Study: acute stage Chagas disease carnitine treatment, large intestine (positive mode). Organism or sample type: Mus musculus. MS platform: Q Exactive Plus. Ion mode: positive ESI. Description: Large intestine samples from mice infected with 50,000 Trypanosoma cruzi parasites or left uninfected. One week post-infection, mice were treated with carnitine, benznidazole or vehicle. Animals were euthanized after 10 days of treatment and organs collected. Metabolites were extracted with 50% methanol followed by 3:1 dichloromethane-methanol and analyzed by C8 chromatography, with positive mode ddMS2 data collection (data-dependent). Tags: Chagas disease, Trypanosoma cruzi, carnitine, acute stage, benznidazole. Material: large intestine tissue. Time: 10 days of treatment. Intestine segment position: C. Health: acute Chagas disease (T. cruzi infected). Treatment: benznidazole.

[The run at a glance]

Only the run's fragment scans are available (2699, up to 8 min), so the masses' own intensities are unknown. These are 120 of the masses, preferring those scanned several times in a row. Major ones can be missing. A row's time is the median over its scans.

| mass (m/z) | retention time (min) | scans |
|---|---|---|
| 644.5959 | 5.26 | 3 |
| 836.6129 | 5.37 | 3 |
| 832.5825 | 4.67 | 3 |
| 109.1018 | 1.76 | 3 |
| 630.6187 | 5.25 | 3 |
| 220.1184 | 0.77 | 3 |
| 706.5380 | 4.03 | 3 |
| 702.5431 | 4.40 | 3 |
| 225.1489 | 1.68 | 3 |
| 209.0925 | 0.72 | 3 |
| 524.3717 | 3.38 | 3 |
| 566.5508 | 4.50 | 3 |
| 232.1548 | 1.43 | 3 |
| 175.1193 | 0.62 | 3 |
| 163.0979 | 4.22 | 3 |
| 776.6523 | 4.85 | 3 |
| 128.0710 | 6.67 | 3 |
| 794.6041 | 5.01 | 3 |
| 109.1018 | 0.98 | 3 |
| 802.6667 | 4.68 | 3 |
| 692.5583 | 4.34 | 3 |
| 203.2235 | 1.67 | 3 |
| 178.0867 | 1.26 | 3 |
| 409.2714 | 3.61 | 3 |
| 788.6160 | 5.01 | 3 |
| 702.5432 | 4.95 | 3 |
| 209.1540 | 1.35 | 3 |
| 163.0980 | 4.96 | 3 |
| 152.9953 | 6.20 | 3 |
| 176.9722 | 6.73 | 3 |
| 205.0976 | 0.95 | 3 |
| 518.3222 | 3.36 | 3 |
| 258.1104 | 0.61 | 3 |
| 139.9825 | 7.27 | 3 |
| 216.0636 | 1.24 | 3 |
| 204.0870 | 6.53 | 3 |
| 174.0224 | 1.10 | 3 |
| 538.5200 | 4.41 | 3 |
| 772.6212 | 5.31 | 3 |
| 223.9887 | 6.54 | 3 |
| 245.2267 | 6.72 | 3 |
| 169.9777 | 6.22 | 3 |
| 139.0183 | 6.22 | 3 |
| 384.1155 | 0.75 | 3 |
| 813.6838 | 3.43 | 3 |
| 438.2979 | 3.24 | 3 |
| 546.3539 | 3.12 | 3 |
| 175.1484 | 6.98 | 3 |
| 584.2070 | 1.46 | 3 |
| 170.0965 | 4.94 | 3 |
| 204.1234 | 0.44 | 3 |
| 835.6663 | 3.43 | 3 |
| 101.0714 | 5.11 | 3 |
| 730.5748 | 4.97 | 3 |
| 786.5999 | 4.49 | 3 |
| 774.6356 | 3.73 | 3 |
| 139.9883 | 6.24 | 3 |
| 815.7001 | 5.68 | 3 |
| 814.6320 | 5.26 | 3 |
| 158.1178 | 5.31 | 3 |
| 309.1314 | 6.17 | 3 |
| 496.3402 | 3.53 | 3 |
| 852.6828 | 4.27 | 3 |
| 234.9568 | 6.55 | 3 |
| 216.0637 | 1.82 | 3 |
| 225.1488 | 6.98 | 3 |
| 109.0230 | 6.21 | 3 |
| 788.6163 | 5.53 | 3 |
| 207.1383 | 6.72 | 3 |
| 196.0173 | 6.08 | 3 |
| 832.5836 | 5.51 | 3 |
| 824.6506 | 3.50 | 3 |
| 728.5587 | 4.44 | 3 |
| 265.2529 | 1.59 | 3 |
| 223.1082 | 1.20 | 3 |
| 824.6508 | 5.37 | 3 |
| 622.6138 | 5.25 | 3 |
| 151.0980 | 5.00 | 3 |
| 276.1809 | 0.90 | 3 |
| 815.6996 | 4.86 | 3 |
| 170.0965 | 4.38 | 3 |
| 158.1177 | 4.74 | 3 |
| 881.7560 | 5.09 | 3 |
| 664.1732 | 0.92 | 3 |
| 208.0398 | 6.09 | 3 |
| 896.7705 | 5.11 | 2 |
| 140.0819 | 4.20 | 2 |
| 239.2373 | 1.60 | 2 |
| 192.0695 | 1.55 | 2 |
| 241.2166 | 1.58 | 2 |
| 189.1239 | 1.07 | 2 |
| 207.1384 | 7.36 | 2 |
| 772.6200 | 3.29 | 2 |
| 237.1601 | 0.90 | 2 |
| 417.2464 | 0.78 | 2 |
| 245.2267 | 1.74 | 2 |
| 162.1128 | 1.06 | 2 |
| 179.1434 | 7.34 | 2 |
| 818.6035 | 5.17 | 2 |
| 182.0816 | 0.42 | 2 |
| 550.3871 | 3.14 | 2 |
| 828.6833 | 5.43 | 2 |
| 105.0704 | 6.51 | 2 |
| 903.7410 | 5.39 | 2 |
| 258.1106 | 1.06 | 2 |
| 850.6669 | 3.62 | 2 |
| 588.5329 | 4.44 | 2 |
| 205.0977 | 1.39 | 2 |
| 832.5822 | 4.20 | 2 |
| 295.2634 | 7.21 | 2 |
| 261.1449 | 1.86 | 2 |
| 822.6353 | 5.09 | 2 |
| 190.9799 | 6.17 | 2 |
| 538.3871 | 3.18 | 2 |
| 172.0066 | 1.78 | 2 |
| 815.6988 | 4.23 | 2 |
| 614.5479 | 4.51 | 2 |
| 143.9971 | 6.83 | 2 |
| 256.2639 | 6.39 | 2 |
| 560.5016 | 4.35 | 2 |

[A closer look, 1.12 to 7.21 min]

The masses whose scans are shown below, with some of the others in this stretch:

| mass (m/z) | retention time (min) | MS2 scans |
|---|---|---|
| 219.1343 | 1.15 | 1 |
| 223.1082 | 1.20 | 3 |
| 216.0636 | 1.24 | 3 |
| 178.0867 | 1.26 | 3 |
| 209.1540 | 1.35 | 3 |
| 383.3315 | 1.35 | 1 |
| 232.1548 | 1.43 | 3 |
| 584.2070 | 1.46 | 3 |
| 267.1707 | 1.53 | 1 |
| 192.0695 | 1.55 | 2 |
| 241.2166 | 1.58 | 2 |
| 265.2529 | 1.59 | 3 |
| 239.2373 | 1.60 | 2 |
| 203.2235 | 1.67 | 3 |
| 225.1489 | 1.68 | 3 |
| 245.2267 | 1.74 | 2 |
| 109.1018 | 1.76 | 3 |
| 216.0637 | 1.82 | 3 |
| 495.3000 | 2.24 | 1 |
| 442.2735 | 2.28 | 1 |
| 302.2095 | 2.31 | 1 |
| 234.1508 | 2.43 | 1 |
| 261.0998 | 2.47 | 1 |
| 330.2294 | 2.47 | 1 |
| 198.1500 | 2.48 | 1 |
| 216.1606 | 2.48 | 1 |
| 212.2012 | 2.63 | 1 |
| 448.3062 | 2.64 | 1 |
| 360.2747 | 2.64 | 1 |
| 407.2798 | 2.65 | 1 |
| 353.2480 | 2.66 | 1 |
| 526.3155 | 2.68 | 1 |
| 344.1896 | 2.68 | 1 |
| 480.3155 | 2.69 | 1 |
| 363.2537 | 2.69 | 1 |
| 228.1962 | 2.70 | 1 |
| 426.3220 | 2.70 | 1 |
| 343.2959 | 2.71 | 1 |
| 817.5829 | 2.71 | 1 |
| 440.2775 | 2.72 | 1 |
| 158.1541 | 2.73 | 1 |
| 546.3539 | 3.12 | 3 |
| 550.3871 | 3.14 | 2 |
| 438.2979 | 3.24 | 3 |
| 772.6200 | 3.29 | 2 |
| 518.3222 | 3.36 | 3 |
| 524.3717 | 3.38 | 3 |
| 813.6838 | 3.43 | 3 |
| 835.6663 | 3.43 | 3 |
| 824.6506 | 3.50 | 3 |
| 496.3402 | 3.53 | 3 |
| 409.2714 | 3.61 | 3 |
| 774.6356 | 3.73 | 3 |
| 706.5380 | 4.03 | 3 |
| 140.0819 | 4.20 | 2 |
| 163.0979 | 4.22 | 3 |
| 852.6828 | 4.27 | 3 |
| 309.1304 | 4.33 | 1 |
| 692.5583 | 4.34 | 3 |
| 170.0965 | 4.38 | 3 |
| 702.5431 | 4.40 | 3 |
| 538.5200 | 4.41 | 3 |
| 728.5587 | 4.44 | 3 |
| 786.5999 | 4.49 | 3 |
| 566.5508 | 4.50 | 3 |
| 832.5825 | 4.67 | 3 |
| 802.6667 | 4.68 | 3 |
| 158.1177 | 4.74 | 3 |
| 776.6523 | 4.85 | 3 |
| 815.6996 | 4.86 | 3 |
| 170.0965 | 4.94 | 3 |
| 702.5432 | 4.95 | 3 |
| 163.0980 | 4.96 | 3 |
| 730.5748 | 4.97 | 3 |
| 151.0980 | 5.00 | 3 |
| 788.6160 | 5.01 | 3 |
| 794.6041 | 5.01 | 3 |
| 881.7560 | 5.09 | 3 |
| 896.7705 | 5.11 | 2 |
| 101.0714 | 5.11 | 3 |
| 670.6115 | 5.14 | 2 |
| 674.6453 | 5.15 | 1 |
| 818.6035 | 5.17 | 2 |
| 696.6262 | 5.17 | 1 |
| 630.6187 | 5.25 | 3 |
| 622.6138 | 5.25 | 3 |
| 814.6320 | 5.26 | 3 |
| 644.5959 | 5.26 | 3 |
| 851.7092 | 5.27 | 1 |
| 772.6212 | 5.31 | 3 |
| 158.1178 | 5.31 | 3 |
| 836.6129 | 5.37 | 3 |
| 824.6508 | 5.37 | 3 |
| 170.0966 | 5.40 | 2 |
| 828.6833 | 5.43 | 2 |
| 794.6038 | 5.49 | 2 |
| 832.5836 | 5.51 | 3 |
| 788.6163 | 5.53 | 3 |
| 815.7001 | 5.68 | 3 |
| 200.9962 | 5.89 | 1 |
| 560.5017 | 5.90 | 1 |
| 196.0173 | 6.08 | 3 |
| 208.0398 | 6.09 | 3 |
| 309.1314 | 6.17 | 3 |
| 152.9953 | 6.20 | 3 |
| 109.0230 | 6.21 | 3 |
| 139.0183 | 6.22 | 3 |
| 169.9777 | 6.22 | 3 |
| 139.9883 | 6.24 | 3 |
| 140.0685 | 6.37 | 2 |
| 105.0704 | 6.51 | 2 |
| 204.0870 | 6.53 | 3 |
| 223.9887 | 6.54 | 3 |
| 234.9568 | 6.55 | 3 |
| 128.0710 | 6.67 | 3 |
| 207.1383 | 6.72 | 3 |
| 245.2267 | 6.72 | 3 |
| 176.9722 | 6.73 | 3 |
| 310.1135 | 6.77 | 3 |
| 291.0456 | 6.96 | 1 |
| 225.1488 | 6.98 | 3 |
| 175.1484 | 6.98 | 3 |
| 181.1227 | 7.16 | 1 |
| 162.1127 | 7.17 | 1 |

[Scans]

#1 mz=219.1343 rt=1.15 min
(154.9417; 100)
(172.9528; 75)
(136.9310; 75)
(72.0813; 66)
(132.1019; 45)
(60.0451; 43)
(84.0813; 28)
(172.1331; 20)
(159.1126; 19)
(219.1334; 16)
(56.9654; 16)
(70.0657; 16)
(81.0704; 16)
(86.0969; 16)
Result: Likely formula C9H18N2O4 ([M+H]+, ion C9H19N2O4+). Likely class: Carboxylic acids and derivatives.
Peak assignments:
- 60.0451 = C2H6NO+
- 70.0657 = C4H8N+
- 72.0813 = C4H10N+
- 81.0704 = C6H9+
- 84.0813 = C5H10N+
- 86.0969 = C5H12N+
- 132.1019 = C6H14NO2+ (C3H5NO2 lost)
- 159.1126 = C7H15N2O2+ (C2H4O2 lost)
- 219.1334 = C9H19N2O4+ precursor

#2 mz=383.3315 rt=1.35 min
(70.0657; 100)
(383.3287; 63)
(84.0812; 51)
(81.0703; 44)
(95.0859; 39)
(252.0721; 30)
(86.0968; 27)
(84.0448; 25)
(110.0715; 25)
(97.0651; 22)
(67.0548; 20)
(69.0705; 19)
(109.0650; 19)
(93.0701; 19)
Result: Small ions: 110.0715 C5H8N3+, 109.0650 C7H9O+, 97.0651 C6H9O+, 95.0859 C7H11+, 93.0701 C7H9+, 86.0968 C5H12N+, 84.0812 C5H10N+, 84.0448 C4H6NO+, 81.0703 C6H9+, 70.0657 C4H8N+, 69.0705 C5H9+, 67.0548 C5H7+. Often a marker: 110.0715 (histidine immonium), 84.0812 (lysine or pipecolate immonium), 84.0448 (glutamate or glutamine fragment); isomers are possible. No confident formula. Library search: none.

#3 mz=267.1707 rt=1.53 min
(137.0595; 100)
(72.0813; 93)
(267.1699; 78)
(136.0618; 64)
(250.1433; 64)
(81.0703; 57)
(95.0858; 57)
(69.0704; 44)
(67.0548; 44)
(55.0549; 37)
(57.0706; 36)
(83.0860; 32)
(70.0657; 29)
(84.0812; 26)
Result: [M+H]+ of C14H22N2O3; best candidate, uncertain: COc1cc(CCC(=O)NCCCCN)ccc1O.
Peak assignments:
- 55.0549 = C4H7+
- 57.0706 = C4H9+
- 67.0548 = C5H7+
- 69.0704 = C5H9+
- 70.0657 = C4H8N+
- 72.0813 = C4H10N+
- 81.0703 = C6H9+
- 83.0860 = C6H11+
- 84.0812 = C5H10N+
- 95.0858 = C7H11+
- 137.0595 = C8H9O2+
- 250.1433 = C14H20NO3+ (NH3 lost)
- 267.1699 = C14H23N2O3+ precursor
Possible structures for C14H22N2O3 [M+H]+ (probability):
- COc1cc(CCC(=O)NCCCCN)ccc1O 0.56
- COc1ccc(CCC(=O)NCCCCN)cc1O (in silico) 0.03
- something else 0.41

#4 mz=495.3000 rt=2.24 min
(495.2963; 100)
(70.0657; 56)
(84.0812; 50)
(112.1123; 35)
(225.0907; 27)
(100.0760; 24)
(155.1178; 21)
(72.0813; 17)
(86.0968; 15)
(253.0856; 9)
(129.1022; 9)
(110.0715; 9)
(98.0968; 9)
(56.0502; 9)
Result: Likely formula C28H38N4O4 ([M+H]+, ion C28H39N4O4+). Likely class: Macrolactams.
Peak assignments:
- 56.0502 = C3H6N+
- 70.0657 = C4H8N+
- 72.0813 = C4H10N+
- 84.0812 = C5H10N+
- 86.0968 = C5H12N+
- 98.0968 = C6H12N+
- 100.0760 = C5H10NO+
- 110.0715 = C5H8N3+
- 112.1123 = C7H14N+
- 129.1022 = C6H13N2O+
- 155.1178 = C8H15N2O+
- 225.0907 = C15H13O2+
- 253.0856 = C16H13O3+
- 495.2963 = C28H39N4O4+ precursor
Possible structures for C28H38N4O4 [M+H]+ (probability):
- O=C1CC2NCCCNCCCCN(CCCN1)C(=O)CCc1ccc(O)c(c1)Oc1ccc2cc1 (in silico) 0.17
- O=C1CC2NCCCNCCCCN(CCCN1)C(=O)C(Cc1ccc(O)cc1)c1cc2ccc1O (in silico) 0.03
- something else 0.80

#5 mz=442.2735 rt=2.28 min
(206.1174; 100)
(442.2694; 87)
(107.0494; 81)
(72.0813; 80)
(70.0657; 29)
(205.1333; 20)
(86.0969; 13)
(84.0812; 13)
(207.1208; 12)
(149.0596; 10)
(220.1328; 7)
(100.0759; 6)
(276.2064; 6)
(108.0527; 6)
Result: Likely formula C25H35N3O4 ([M+H]+, ion C25H36N3O4+). Likely class: Phenols.
Peak assignments:
- 70.0657 = C4H8N+
- 72.0813 = C4H10N+
- 84.0812 = C5H10N+
- 86.0969 = C5H12N+
- 100.0759 = C5H10NO+
- 107.0494 = C7H7O+
- 149.0596 = C9H9O2+
- 205.1333 = C12H17N2O+
- 206.1174 = C12H16NO2+
- 220.1328 = C13H18NO2+
- 276.2064 = C16H26N3O+
- 442.2694 = C25H36N3O4+ precursor
Possible structures for C25H35N3O4 [M+H]+ (probability):
- NCCCCN(CCCNC(=O)CCc1ccc(O)cc1)C(=O)CCc1ccc(O)cc1 (in silico) 0.17
- O=C(CCc1ccc(O)cc1)NCCCCNCCCNC(=O)CCc1ccc(O)cc1 (in silico) 0.03
- something else 0.80

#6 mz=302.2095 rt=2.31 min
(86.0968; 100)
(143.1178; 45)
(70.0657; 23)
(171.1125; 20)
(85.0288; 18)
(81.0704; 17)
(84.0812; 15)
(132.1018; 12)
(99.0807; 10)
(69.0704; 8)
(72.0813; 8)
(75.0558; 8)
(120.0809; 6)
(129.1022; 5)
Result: Likely formula C14H27N3O4 ([M+H]+, ion C14H28N3O4+).
Peak assignments:
- 69.0704 = C5H9+
- 70.0657 = C4H8N+
- 72.0813 = C4H10N+
- 75.0558 = C2H7N2O+
- 81.0704 = C6H9+
- 84.0812 = C5H10N+
- 85.0288 = C4H5O2+
- 86.0968 = C5H12N+
- 99.0807 = C6H11O+
- 120.0809 = C8H10N+
- 129.1022 = C6H13N2O+
- 132.1018 = C6H14NO2+
- 143.1178 = C7H15N2O+
- 171.1125 = C8H15N2O2+
Possible structures for C14H27N3O4 [M+H]+ (probability):
- Gly-Ile-Ile, CCC(C)C(NC(=O)C(NC(=O)CN)C(C)CC)C(=O)O 0.17
- Gly-Leu-Ile, CCC(C)C(NC(=O)C(CC(C)C)NC(=O)CN)C(=O)O 0.05
- Gly-Ile-Leu, CCC(C)C(NC(=O)CN)C(=O)NC(CC(C)C)C(=O)O 0.04
- something else 0.74

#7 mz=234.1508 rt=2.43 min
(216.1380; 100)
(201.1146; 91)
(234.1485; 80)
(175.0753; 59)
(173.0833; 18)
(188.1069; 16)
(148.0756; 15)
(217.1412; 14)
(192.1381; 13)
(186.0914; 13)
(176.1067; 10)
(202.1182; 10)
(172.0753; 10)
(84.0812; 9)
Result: The ion is C14H20NO2+.
Peak assignments:
- 84.0812 = C5H10N+
- 148.0756 = C9H10NO+ (C5H10O lost)
- 172.0753 = C11H10NO+
- 173.0833 = C11H11NO+•
- 175.0753 = C11H11O2+ (C3H9N lost)
- 176.1067 = C11H14NO+ (C3H6O lost)
- 186.0914 = C12H12NO+
- 188.1069 = C12H14NO+ (C2H6O lost)
- 192.1381 = C12H18NO+ (C2H2O lost)
- 201.1146 = C13H15NO+•
- 216.1380 = C14H18NO+ (H2O lost)
- 234.1485 = C14H20NO2+ precursor

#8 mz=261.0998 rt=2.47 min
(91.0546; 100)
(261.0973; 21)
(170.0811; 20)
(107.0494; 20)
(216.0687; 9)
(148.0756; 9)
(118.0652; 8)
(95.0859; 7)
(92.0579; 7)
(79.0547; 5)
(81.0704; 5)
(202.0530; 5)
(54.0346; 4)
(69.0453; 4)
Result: C12H12N4O3, [M+H]+: Benznidazole or an isomer (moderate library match). O=C(Cn1ccnc1[N+](=O)[O-])NCc1ccccc1. Class: Allyl-type 1,3-dipolar organic compounds.
Peak assignments:
- 54.0346 = C3H4N+
- 69.0453 = C3H5N2+
- 79.0547 = C6H7+
- 91.0546 = C7H7+
- 107.0494 = C7H7O+
- 118.0652 = C8H8N+
- 148.0756 = C9H10NO+
- 261.0973 = C12H13N4O3+ precursor

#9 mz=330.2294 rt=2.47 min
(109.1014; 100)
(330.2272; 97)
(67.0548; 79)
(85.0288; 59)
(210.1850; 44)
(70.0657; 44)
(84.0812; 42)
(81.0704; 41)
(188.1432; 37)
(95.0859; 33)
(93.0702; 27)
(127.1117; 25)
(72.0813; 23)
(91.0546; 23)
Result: [M+H]+ of CAR 10:1;O, C17H31NO5 (rule-based lipid annotation).
Peak assignments:
- 67.0548 = C5H7+
- 70.0657 = C4H8N+
- 72.0813 = C4H10N+
- 81.0704 = C6H9+
- 84.0812 = C5H10N+
- 85.0288 = C4H5O2+
- 91.0546 = C7H7+
- 93.0702 = C7H9+
- 95.0859 = C7H11+
- 109.1014 = C8H13+
- 127.1117 = C8H15O+
- 210.1850 = C13H24NO+
- 330.2272 = C17H32NO5+ precursor

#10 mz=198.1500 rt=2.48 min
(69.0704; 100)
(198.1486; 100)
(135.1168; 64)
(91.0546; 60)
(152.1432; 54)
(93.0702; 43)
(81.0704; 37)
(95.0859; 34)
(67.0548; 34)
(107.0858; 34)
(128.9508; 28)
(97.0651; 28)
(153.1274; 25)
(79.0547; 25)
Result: The ion is C11H20NO2+.
Peak assignments:
- 67.0548 = C5H7+
- 69.0704 = C5H9+
- 79.0547 = C6H7+
- 81.0704 = C6H9+
- 91.0546 = C7H7+
- 93.0702 = C7H9+
- 95.0859 = C7H11+
- 97.0651 = C6H9O+
- 107.0858 = C8H11+ (C3H9NO2 lost)
- 135.1168 = C10H15+ (CH5NO2 lost)
- 152.1432 = C10H18N+ (CH2O2 lost)
- 153.1274 = C10H17O+ (CH3NO lost)
- 198.1486 = C11H20NO2+ precursor
Possible structures (probability):
- azacyclododecane-2,12-dione, O=C1CCCCCCCCCC(=O)N1 as [M+H]+ 0.09
- 11-amino-11-oxoundecanoic acid, NC(=O)CCCCCCCCCC(=O)O as [M+H-H2O]+ (in silico) 0.03
- something else 0.88

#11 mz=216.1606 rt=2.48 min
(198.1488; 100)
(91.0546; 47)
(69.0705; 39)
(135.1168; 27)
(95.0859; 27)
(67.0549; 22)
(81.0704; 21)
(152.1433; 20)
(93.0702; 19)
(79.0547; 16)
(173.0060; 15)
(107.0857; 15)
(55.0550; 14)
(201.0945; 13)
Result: The ion is C11H22NO3+.
Peak assignments:
- 55.0550 = C4H7+
- 67.0549 = C5H7+
- 69.0705 = C5H9+
- 79.0547 = C6H7+
- 81.0704 = C6H9+
- 91.0546 = C7H7+
- 93.0702 = C7H9+
- 95.0859 = C7H11+
- 107.0857 = C8H11+
- 135.1168 = C10H15+
- 152.1433 = C10H18N+ (CH2O2 + H2O lost)
- 198.1488 = C11H20NO2+ (H2O lost)

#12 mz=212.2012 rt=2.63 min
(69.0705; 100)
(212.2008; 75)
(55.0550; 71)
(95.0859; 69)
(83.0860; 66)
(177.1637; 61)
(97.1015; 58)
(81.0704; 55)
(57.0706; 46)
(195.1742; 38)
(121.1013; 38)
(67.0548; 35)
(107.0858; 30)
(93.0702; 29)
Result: The ion is C13H26NO+.
Peak assignments:
- 55.0550 = C4H7+
- 57.0706 = C4H9+
- 67.0548 = C5H7+
- 69.0705 = C5H9+
- 81.0704 = C6H9+
- 83.0860 = C6H11+
- 93.0702 = C7H9+
- 95.0859 = C7H11+
- 97.1015 = C7H13+
- 107.0858 = C8H11+
- 177.1637 = C13H21+ (H2O + NH3 lost)
- 195.1742 = C13H23O+ (NH3 lost)
- 212.2008 = C13H26NO+ precursor

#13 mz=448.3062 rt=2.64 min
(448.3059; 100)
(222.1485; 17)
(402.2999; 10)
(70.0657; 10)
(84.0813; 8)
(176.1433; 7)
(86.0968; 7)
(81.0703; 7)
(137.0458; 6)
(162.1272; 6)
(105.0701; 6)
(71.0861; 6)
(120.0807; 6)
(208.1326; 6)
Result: The ion is C26H42NO5+. This ion alone may not settle the call.
Peak assignments:
- 70.0657 = C4H8N+
- 71.0861 = C5H11+
- 81.0703 = C6H9+
- 84.0813 = C5H10N+
- 86.0968 = C5H12N+
- 105.0701 = C8H9+
- 120.0807 = C8H10N+
- 137.0458 = C4H9O5+
- 162.1272 = C11H16N+
- 176.1433 = C12H18N+
- 222.1485 = C13H20NO2+
- 402.2999 = C25H40NO3+ (CH2O2 lost)
- 448.3059 = C26H42NO5+ precursor

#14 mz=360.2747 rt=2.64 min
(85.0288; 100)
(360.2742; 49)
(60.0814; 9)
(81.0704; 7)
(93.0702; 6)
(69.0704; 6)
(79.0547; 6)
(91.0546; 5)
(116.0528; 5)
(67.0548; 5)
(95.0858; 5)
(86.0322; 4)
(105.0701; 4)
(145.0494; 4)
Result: acylcarnitine; CAR 12:0;O; C19H37NO5; [M+H]+. The places of the oxygens and of any double bond are not determined.
Peak assignments:
- 60.0814 = C3H10N+
- 67.0548 = C5H7+
- 69.0704 = C5H9+
- 79.0547 = C6H7+
- 81.0704 = C6H9+
- 85.0288 = C4H5O2+
- 91.0546 = C7H7+
- 93.0702 = C7H9+
- 95.0858 = C7H11+
- 105.0701 = C8H9+
- 145.0494 = C6H9O4+
- 360.2742 = C19H38NO5+ precursor

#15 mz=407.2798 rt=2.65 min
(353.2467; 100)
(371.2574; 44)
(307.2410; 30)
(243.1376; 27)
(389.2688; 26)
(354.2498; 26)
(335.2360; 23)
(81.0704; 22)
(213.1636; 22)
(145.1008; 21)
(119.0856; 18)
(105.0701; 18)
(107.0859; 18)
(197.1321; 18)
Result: [M+H]+ of C24H38O5. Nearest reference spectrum 3-alpha-7-beta-12-keto, CC(CCC(=O)O)C1CCC2C3C(O)CC4CC(O)CCC4(C)C3CC(=O)C12C; the fit is partial, so an isomer is as likely. Class: Steroids and steroid derivatives.
Peak assignments:
- 81.0704 = C6H9+
- 105.0701 = C8H9+
- 107.0859 = C8H11+
- 119.0856 = C9H11+
- 145.1008 = C11H13+
- 197.1321 = C15H17+
- 213.1636 = C16H21+
- 353.2467 = C24H33O2+ (3 H2O lost)
- 371.2574 = C24H35O3+ (2 H2O lost)
- 389.2688 = C24H37O4+ (H2O lost)

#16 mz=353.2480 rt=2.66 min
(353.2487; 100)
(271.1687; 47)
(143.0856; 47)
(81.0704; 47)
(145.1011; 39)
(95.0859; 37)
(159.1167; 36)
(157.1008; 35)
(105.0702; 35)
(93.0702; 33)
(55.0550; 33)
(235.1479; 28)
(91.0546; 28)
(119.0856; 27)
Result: The ion is C24H33O2+. Likely class: Steroids and steroid derivatives.
Peak assignments:
- 55.0550 = C4H7+
- 81.0704 = C6H9+
- 91.0546 = C7H7+
- 93.0702 = C7H9+
- 95.0859 = C7H11+
- 105.0702 = C8H9+
- 119.0856 = C9H11+
- 143.0856 = C11H11+
- 145.1011 = C11H13+
- 157.1008 = C12H13+
- 159.1167 = C12H15+
- 235.1479 = C18H19+
- 271.1687 = C18H23O2+ (C6H10 lost)
- 353.2487 = C24H33O2+ precursor

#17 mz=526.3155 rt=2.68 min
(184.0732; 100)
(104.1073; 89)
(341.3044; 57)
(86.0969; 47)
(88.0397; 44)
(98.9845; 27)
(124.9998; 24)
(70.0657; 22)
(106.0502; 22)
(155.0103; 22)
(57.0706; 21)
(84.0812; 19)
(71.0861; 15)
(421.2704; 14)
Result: A weak lead: LPS 18:0, C24H48NO9P, [M+H]+.
Peak assignments:
- 57.0706 = C4H9+
- 70.0657 = C4H8N+
- 71.0861 = C5H11+
- 84.0812 = C5H10N+
- 86.0969 = C5H12N+
- 88.0397 = C3H6NO2+
- 98.9845 = H4O4P+
- 104.1073 = C5H14NO+
- 106.0502 = C3H8NO3+
- 124.9998 = C2H6O4P+
- 155.0103 = C3H8O5P+
- 184.0732 = C5H15NO4P+
- 341.3044 = C21H41O3+
- 421.2704 = C21H42O6P+

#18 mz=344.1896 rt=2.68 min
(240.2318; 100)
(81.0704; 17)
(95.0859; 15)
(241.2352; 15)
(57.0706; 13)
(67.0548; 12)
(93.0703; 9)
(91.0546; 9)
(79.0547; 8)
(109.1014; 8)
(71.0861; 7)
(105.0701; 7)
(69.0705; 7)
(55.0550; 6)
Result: Tentative composition C17H30NO4S+. This scan alone may not settle the call.
Peak assignments:
- 55.0550 = C4H7+
- 57.0706 = C4H9+
- 67.0548 = C5H7+
- 69.0705 = C5H9+
- 71.0861 = C5H11+
- 79.0547 = C6H7+
- 81.0704 = C6H9+
- 91.0546 = C7H7+
- 93.0703 = C7H9+
- 95.0859 = C7H11+
- 105.0701 = C8H9+
- 109.1014 = C8H13+
- 240.2318 = C15H30NO+

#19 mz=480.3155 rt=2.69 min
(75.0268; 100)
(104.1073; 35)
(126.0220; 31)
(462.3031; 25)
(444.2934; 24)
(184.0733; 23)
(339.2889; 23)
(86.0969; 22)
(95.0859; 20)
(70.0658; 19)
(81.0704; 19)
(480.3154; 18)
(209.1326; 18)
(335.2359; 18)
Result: The ion is C27H46NO4S+. Likely class: Steroids and steroid derivatives.
Peak assignments:
- 70.0658 = C4H8N+
- 75.0268 = C3H7S+
- 81.0704 = C6H9+
- 86.0969 = C5H12N+
- 95.0859 = C7H11+
- 104.1073 = C5H14NO+
- 126.0220 = C2H8NO3S+
- 209.1326 = C16H17+
- 339.2889 = C21H39O3+
- 444.2934 = C27H42NO2S+ (2 H2O lost)
- 462.3031 = C27H44NO3S+ (H2O lost)
- 480.3154 = C27H46NO4S+ precursor

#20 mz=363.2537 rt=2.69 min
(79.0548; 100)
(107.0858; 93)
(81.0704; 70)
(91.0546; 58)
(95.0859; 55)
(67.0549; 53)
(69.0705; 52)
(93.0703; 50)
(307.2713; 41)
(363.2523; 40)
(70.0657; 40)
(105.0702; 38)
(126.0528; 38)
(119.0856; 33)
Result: Small ions: 119.0856 C9H11+, 107.0858 C8H11+, 105.0702 C8H9+, 95.0859 C7H11+, 93.0703 C7H9+, 91.0546 C7H7+, 81.0704 C6H9+, 79.0548 C6H7+, 70.0657 C4H8N+, 69.0705 C5H9+, 67.0549 C5H7+. Often a marker: 91.0546 (benzyl or tropylium), 70.0657 (proline immonium); isomers are possible. No confident formula. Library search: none.

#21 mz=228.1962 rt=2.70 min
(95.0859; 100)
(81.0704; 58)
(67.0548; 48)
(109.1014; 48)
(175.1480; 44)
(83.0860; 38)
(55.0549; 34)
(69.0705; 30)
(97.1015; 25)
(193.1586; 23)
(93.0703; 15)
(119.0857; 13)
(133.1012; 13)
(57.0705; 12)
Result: The ion is C13H26NO2+.
Peak assignments:
- 55.0549 = C4H7+
- 57.0705 = C4H9+
- 67.0548 = C5H7+
- 69.0705 = C5H9+
- 81.0704 = C6H9+
- 83.0860 = C6H11+
- 93.0703 = C7H9+
- 95.0859 = C7H11+
- 97.1015 = C7H13+
- 109.1014 = C8H13+
- 119.0857 = C9H11+
- 133.1012 = C10H13+
- 175.1480 = C13H19+ (2 H2O + NH3 lost)
- 193.1586 = C13H21O+ (H2O + NH3 lost)

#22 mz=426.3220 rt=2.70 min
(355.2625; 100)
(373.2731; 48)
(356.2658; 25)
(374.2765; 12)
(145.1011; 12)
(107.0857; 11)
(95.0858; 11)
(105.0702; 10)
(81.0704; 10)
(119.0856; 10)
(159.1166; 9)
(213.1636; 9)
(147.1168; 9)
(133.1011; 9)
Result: Neutral formula C24H40O5 ([M+NH4]+); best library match cholic acid, SMILES CC(CCC(=O)O)C1CCC2C3C(O)CC4CC(O)CCC4(C)C3CC(O)C12C. Belongs to Lipids and lipid-like molecules > Steroids and steroid derivatives.
Peak assignments:
- 81.0704 = C6H9+
- 95.0858 = C7H11+
- 105.0702 = C8H9+
- 107.0857 = C8H11+
- 119.0856 = C9H11+
- 133.1011 = C10H13+
- 145.1011 = C11H13+
- 147.1168 = C11H15+
- 159.1166 = C12H15+
- 213.1636 = C16H21+
- 355.2625 = C24H35O2+
- 373.2731 = C24H37O3+ (2 H2O + NH3 lost)

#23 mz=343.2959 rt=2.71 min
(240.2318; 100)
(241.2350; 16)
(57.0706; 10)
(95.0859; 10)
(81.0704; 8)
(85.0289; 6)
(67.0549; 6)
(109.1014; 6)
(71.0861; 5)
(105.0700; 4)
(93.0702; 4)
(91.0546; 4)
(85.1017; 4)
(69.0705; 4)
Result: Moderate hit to Lauramidopropyl betaine, CCCCCCCCCCCC(=O)NCCC[N+](C)(C)CC(=O)[O-]; C19H38N2O3 as [M+H]+. The formula is firmer than the structure. Chain isomers are possible. Belongs to Organic acids and derivatives > Carboxylic acids and derivatives.
Peak assignments:
- 57.0706 = C4H9+
- 67.0549 = C5H7+
- 71.0861 = C5H11+
- 81.0704 = C6H9+
- 85.1017 = C6H13+
- 95.0859 = C7H11+
- 109.1014 = C8H13+
- 240.2318 = C15H30NO+

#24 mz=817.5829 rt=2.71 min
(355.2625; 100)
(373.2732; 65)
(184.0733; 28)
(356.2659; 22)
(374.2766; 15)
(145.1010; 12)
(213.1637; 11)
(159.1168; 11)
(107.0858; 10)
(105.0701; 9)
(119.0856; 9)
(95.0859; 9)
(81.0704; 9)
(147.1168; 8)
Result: Comes out with scan 22, and the two masses fit one molecule, C24H40O5, as [M+NH4]+ there and [2M+H]+ here. The ion is then C48H81O10+.
Peak assignments:
- 81.0704 = C6H9+
- 95.0859 = C7H11+
- 105.0701 = C8H9+
- 107.0858 = C8H11+
- 119.0856 = C9H11+
- 145.1010 = C11H13+
- 147.1168 = C11H15+
- 159.1168 = C12H15+
- 213.1637 = C16H21+
- 355.2625 = C24H35O2+
- 373.2732 = C24H37O3+

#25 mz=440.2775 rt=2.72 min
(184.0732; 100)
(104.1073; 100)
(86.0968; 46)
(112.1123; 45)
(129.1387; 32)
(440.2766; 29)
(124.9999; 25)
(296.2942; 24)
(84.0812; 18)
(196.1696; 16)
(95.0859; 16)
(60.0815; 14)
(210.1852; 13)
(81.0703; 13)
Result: LPC 12:0, C20H42NO7P, [M+H]+; lysophosphatidylcholine by its class-specific fragments.
Peak assignments:
- 60.0815 = C3H10N+
- 81.0703 = C6H9+
- 84.0812 = C5H10N+
- 86.0968 = C5H12N+
- 95.0859 = C7H11+
- 104.1073 = C5H14NO+
- 112.1123 = C7H14N+
- 124.9999 = C2H6O4P+
- 184.0732 = C5H15NO4P+
- 196.1696 = C12H22NO+
- 210.1852 = C13H24NO+
- 296.2942 = C19H38NO+
- 440.2766 = C20H43NO7P+ precursor

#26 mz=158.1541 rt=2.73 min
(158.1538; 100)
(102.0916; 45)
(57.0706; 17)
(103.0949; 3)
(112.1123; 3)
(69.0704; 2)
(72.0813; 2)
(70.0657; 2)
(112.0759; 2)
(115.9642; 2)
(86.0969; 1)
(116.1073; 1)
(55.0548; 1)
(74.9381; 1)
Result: Likely formula C9H19NO ([M+H]+, ion C9H20NO+).
Peak assignments:
- 57.0706 = C4H9+
- 69.0704 = C5H9+ (C4H11NO lost)
- 70.0657 = C4H8N+ (C5H12O lost)
- 72.0813 = C4H10N+ (C5H10O lost)
- 102.0916 = C5H12NO+ (C4H8 lost)
- 112.1123 = C7H14N+ (C2H6O lost)
- 158.1538 = C9H20NO+ precursor

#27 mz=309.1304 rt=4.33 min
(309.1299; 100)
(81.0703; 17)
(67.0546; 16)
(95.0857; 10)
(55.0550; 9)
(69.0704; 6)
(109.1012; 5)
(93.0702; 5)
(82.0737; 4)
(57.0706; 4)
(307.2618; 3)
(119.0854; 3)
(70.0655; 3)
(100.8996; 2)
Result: Tentative composition C11H21N2O8+. The call may need more than this one scan.
Peak assignments:
- 55.0550 = C4H7+
- 57.0706 = C4H9+
- 67.0546 = C5H7+
- 69.0704 = C5H9+
- 70.0655 = C4H8N+
- 81.0703 = C6H9+
- 93.0702 = C7H9+
- 95.0857 = C7H11+
- 109.1012 = C8H13+
- 119.0854 = C9H11+
- 309.1299 = C11H21N2O8+ precursor
Possible structures for C11H20N2O8 [M+H]+ (probability):
- NC(=O)CCC(NCC(=O)C(O)C(O)C(O)CO)C(=O)O 0.30
- something else 0.70

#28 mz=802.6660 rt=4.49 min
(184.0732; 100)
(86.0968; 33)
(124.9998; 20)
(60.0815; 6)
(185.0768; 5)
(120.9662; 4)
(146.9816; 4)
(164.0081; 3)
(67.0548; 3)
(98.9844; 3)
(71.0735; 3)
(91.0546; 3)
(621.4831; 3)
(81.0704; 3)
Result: Small ions: 86.0968 C5H12N+, 60.0815 C3H10N+. No confident formula. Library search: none.

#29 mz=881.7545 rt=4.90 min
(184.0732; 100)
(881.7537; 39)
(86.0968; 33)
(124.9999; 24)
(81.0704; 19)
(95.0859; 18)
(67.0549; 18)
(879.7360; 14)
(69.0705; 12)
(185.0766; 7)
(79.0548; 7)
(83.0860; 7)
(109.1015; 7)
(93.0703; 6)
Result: Small ions: 109.1015 C8H13+, 95.0859 C7H11+, 93.0703 C7H9+, 86.0968 C5H12N+, 83.0860 C6H11+, 81.0704 C6H9+, 79.0548 C6H7+, 69.0705 C5H9+, 67.0549 C5H7+. No confident formula. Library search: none.

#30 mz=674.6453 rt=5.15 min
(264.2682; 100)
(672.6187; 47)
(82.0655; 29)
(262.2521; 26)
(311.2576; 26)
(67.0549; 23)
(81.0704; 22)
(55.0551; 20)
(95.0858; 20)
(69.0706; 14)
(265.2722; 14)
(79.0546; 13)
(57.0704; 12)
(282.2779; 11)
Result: The fragments point to ceramide: Cer 18:1;O2/26:2, C44H83NO3, [M+H]+. Double-bond positions are not determined.
Peak assignments:
- 55.0551 = C4H7+
- 57.0704 = C4H9+
- 67.0549 = C5H7+
- 69.0706 = C5H9+
- 79.0546 = C6H7+
- 81.0704 = C6H9+
- 82.0655 = C5H8N+
- 95.0858 = C7H11+
- 264.2682 = C18H34N+
- 311.2576 = C19H35O3+

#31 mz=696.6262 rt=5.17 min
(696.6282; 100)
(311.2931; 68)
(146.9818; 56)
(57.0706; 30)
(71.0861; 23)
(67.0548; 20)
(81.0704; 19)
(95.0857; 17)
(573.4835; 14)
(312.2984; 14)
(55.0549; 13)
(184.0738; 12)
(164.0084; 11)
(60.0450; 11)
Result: Appears at about the same time as scan 30, and together they fit one molecule, C44H83NO3, as [M+H]+ there and [M+Na]+ here. So this ion is probably C44H83NNaO3+.

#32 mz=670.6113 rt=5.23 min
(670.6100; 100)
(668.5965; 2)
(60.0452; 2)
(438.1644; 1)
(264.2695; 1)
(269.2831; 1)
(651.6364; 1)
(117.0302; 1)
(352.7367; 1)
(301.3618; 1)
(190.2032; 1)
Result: The ion is C42H81NNaO3+. This ion alone may not settle the call.

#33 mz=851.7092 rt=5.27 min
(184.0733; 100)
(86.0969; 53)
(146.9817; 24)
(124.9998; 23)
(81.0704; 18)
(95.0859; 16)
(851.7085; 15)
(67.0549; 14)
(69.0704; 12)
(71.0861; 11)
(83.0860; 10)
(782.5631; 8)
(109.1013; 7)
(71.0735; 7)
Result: Small ions: 109.1013 C8H13+, 95.0859 C7H11+, 86.0969 C5H12N+, 83.0860 C6H11+, 81.0704 C6H9+, 71.0861 C5H11+, 69.0704 C5H9+, 67.0549 C5H7+. No confident formula. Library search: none.

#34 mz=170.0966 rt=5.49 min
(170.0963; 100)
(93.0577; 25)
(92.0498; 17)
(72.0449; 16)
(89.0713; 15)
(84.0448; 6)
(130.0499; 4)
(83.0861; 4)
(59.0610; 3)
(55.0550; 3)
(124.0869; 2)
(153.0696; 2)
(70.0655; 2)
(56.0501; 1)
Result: The ion is C12H12N+.

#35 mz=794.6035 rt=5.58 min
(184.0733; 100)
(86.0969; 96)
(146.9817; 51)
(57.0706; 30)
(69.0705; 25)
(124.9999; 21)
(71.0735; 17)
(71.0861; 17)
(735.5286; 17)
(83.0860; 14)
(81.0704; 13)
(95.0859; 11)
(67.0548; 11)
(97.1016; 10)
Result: Probably PC O-38:5, C46H84NO7P, as [M+H]+. This scan alone may not settle the call.
Peak assignments:
- 57.0706 = C4H9+
- 67.0548 = C5H7+
- 69.0705 = C5H9+
- 71.0861 = C5H11+
- 81.0704 = C6H9+
- 83.0860 = C6H11+
- 86.0969 = C5H12N+
- 95.0859 = C7H11+
- 97.1016 = C7H13+
- 124.9999 = C2H6O4P+
- 184.0733 = C5H15NO4P+

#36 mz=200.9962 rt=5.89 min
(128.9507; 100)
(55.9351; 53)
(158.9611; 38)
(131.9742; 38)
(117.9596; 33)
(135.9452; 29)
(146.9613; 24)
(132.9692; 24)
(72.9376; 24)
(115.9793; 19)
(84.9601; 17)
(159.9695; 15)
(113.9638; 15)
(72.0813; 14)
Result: Reads as inorganic or metal-containing ion.

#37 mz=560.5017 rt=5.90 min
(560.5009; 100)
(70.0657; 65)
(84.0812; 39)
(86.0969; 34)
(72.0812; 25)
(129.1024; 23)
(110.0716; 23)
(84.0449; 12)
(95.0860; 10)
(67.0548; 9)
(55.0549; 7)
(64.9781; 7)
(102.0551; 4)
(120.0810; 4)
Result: Probably Cer 34:1;O2, C34H67NO3, as [M+Na]+. This ion alone may not settle the call.
Peak assignments:
- 55.0549 = C4H7+
- 67.0548 = C5H7+
- 70.0657 = C4H8N+
- 72.0812 = C4H10N+
- 84.0449 = C4H6NO+
- 84.0812 = C5H10N+
- 86.0969 = C5H12N+
- 95.0860 = C7H11+
- 102.0551 = C4H8NO2+
- 120.0810 = C8H10N+
- 560.5009 = C34H67NNaO3+ precursor

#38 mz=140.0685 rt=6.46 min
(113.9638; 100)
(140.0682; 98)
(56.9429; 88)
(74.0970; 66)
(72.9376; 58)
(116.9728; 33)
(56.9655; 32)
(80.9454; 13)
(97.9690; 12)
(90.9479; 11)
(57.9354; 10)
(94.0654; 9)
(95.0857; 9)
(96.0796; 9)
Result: Reads as inorganic or metal-containing ion. This scan alone may not settle the call.

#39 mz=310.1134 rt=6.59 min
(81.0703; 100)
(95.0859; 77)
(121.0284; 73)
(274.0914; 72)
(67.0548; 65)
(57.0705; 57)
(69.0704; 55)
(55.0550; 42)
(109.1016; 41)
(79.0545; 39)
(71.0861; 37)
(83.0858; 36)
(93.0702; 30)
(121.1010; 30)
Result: [M+H]+ of C11H19NO9; a weak lead is CC(=O)NC(C(O)C(O)CO)C1OC(O)(C(=O)O)CC1O or something close to it. Likely class: Organooxygen compounds.
Peak assignments:
- 55.0550 = C4H7+
- 57.0705 = C4H9+
- 67.0548 = C5H7+
- 69.0704 = C5H9+
- 71.0861 = C5H11+
- 79.0545 = C6H7+
- 81.0703 = C6H9+
- 83.0858 = C6H11+
- 93.0702 = C7H9+
- 95.0859 = C7H11+
- 109.1016 = C8H13+
- 121.0284 = C7H5O2+
- 121.1010 = C9H13+
- 274.0914 = C11H16NO7+ (2 H2O lost)

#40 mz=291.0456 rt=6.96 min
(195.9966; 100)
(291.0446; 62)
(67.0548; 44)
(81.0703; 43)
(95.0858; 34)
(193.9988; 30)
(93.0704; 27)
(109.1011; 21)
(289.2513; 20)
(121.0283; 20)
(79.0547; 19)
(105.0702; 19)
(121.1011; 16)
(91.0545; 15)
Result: Small ions: 105.0702 C8H9+, 93.0704 C7H9+, 91.0545 C7H7+, 81.0703 C6H9+, 79.0547 C6H7+, 67.0548 C5H7+. Often a marker: 91.0545 (benzyl or tropylium); isomers are possible. No confident formula. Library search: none.

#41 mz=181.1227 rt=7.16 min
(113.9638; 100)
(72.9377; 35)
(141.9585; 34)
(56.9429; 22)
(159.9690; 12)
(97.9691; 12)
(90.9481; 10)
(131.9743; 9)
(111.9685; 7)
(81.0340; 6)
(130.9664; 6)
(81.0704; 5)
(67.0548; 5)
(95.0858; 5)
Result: Tentative composition C11H17O2+. The call may need more than this one scan. Some main peaks are unassigned, so the spectrum may be mixed.

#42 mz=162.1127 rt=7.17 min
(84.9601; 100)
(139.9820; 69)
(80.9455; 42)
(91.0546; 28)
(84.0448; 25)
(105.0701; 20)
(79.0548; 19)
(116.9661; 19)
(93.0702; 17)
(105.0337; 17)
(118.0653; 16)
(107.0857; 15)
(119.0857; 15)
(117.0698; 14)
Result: Tentative composition C7H16NO3+. The call may need more than this one scan. Some main peaks are unassigned, so the spectrum may be mixed.

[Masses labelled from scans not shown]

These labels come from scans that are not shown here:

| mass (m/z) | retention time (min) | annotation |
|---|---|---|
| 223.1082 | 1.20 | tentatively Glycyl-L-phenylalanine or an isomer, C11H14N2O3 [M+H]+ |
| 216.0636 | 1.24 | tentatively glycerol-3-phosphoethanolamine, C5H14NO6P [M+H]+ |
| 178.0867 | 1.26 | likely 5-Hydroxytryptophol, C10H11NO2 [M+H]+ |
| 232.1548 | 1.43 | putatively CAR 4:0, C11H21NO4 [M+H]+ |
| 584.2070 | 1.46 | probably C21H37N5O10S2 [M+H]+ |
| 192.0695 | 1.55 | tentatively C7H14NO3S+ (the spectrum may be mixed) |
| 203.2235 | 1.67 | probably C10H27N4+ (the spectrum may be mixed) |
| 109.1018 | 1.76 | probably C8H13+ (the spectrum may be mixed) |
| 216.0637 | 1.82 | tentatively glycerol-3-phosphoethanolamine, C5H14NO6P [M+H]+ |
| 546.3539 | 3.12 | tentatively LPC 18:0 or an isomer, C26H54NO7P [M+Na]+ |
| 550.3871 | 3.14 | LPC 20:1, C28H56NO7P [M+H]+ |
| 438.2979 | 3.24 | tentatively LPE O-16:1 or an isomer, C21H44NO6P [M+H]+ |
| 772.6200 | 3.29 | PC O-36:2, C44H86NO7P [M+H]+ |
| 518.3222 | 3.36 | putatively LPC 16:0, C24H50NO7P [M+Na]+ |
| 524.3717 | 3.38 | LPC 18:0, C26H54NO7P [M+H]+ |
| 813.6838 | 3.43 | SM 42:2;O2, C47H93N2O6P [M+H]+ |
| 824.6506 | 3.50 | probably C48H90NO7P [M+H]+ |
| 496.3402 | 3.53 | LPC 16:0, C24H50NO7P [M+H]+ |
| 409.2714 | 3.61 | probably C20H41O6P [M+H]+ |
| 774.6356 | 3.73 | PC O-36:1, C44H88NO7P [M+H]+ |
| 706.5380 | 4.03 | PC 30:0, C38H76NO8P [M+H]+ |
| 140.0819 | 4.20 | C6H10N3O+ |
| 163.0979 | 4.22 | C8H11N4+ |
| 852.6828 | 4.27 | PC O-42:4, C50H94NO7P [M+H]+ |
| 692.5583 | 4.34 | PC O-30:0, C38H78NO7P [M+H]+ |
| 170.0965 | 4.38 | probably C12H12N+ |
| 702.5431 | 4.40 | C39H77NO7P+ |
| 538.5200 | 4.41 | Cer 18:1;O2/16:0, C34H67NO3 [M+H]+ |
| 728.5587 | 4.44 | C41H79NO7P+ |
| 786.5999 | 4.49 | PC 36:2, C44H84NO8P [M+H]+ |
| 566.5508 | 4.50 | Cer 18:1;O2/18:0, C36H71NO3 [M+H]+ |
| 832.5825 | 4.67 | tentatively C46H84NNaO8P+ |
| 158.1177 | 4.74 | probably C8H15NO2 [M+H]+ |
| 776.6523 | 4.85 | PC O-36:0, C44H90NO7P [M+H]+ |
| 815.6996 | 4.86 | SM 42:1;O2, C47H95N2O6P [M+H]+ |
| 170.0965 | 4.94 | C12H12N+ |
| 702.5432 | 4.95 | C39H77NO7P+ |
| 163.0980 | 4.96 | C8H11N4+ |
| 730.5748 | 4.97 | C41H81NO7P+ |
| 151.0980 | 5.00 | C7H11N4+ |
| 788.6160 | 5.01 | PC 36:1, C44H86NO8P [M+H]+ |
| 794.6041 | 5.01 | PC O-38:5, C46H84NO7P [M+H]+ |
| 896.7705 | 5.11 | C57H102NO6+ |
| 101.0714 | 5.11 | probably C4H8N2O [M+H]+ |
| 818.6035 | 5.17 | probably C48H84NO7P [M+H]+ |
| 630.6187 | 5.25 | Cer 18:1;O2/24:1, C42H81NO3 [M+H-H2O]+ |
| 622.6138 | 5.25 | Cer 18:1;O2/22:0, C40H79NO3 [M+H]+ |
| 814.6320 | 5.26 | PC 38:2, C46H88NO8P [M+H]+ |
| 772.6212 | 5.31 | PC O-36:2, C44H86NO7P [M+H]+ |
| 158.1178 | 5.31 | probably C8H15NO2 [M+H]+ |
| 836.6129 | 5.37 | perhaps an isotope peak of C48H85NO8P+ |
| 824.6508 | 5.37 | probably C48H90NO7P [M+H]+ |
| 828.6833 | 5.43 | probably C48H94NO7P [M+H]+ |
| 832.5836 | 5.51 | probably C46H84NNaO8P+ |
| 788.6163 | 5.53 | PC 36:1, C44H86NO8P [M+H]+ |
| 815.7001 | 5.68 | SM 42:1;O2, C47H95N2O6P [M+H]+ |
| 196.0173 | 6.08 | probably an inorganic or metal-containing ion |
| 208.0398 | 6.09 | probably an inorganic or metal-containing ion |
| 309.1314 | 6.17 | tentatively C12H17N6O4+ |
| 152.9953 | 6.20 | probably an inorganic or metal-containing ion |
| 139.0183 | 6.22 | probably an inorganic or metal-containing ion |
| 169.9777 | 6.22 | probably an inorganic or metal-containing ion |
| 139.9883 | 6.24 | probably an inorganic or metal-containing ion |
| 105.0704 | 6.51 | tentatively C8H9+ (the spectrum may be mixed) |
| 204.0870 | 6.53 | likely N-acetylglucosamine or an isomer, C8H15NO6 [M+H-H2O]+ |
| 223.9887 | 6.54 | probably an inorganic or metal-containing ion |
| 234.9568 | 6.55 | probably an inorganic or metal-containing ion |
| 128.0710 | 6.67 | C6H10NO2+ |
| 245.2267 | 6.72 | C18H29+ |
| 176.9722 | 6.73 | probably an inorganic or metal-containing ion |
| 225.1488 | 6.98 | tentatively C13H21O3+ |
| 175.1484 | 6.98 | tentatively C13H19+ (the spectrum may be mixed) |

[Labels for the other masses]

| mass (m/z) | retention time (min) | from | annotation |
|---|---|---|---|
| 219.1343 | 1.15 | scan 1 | probably C9H18N2O4 [M+H]+ |
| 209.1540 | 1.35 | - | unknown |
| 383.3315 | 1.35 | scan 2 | unknown |
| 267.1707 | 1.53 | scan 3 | tentatively COc1cc(CCC(=O)NCCCCN)ccc1O, C14H22N2O3 [M+H]+ |
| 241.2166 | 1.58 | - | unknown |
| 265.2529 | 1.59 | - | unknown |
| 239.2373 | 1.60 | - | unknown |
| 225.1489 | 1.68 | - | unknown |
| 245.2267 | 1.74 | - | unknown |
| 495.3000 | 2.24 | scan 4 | probably C28H38N4O4 [M+H]+ |
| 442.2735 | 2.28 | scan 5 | probably C25H35N3O4 [M+H]+ |
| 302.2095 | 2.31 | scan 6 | probably C14H27N3O4 [M+H]+ |
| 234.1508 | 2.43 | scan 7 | C14H20NO2+ |
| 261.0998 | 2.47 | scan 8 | tentatively Benznidazole or an isomer, C12H12N4O3 [M+H]+ |
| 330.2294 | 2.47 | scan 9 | CAR 10:1;O, C17H31NO5 [M+H]+ |
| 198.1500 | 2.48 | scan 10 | C11H20NO2+ |
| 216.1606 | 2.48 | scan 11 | C11H22NO3+ |
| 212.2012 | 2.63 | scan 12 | C13H26NO+ |
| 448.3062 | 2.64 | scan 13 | probably C26H42NO5+ |
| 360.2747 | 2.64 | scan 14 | CAR 12:0;O, C19H37NO5 [M+H]+ |
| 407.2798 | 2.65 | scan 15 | tentatively 3-alpha-7-beta-12-keto or an isomer, C24H38O5 [M+H]+ |
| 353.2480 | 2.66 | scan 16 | C24H33O2+ |
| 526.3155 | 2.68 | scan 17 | tentatively LPS 18:0, C24H48NO9P [M+H]+ |
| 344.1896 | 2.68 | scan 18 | tentatively C17H30NO4S+ |
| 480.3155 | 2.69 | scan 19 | C27H46NO4S+ |
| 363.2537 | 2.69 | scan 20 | unknown |
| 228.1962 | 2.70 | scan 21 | C13H26NO2+ |
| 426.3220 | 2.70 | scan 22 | putatively cholic acid, C24H40O5 [M+NH4]+ |
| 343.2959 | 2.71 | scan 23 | tentatively Lauramidopropyl betaine or an isomer, C19H38N2O3 [M+H]+, usually a lab contaminant |
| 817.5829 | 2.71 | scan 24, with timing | probably [2M+H]+ of the molecule that gives 426.3220 (putatively cholic acid) |
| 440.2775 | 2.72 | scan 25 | LPC 12:0, C20H42NO7P [M+H]+ |
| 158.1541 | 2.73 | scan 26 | probably C9H19NO [M+H]+ |
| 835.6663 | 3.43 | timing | probably [M+Na]+ of the molecule that gives 813.6838 (SM 42:2;O2) |
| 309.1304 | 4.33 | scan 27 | tentatively C11H21N2O8+ |
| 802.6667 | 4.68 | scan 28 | unknown |
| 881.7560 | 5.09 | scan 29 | unknown |
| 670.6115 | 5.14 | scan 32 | probably C42H81NNaO3+ |
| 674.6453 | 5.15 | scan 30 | Cer 18:1;O2/26:2, C44H83NO3 [M+H]+ |
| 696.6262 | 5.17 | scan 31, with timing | probably [M+Na]+ of the molecule that gives 674.6453 (Cer 18:1;O2/26:2) |
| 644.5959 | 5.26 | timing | probably [M+Na]+ of the molecule that gives 622.6138 (Cer 18:1;O2/22:0) |
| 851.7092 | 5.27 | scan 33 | unknown |
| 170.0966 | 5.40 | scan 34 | probably C12H12N+ |
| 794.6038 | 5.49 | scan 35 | likely PC O-38:5, C46H84NO7P [M+H]+ |
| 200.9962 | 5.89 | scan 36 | probably an inorganic or metal-containing ion |
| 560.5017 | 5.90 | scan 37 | likely Cer 34:1;O2, C34H67NO3 [M+Na]+ |
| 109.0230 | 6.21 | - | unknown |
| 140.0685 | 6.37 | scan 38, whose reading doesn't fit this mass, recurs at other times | unknown (perhaps background, or a peak's tail) |
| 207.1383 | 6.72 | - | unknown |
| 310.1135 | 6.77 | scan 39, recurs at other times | tentatively CC(=O)NC(C(O)C(O)CO)C1OC(O)(C(=O)O)CC1O or an isomer, C11H19NO9 [M+H]+ (perhaps background, or a peak's tail) |
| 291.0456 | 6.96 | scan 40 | unknown |
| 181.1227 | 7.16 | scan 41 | tentatively C11H17O2+ (the spectrum may be mixed) |
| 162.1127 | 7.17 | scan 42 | tentatively C7H16NO3+ (the spectrum may be mixed) |

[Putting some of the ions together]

- At 2.70 min, 2 masses probably come from one molecule, putatively cholic acid (C24H40O5): 426.3220 [M+NH4]+ and 817.5829 [2M+H]+.
- At 3.43 min, 2 masses probably come from one molecule, SM 42:2;O2 (C47H93N2O6P): 813.6838 [M+H]+ and 835.6663 [M+Na]+.
- At 5.15 min, 2 masses probably come from one molecule, Cer 18:1;O2/26:2 (C44H83NO3): 674.6453 [M+H]+ and 696.6262 [M+Na]+.
- At 5.25 min, 2 masses probably come from one molecule, Cer 18:1;O2/22:0 (C40H79NO3): 622.6138 [M+H]+ and 644.5959 [M+Na]+.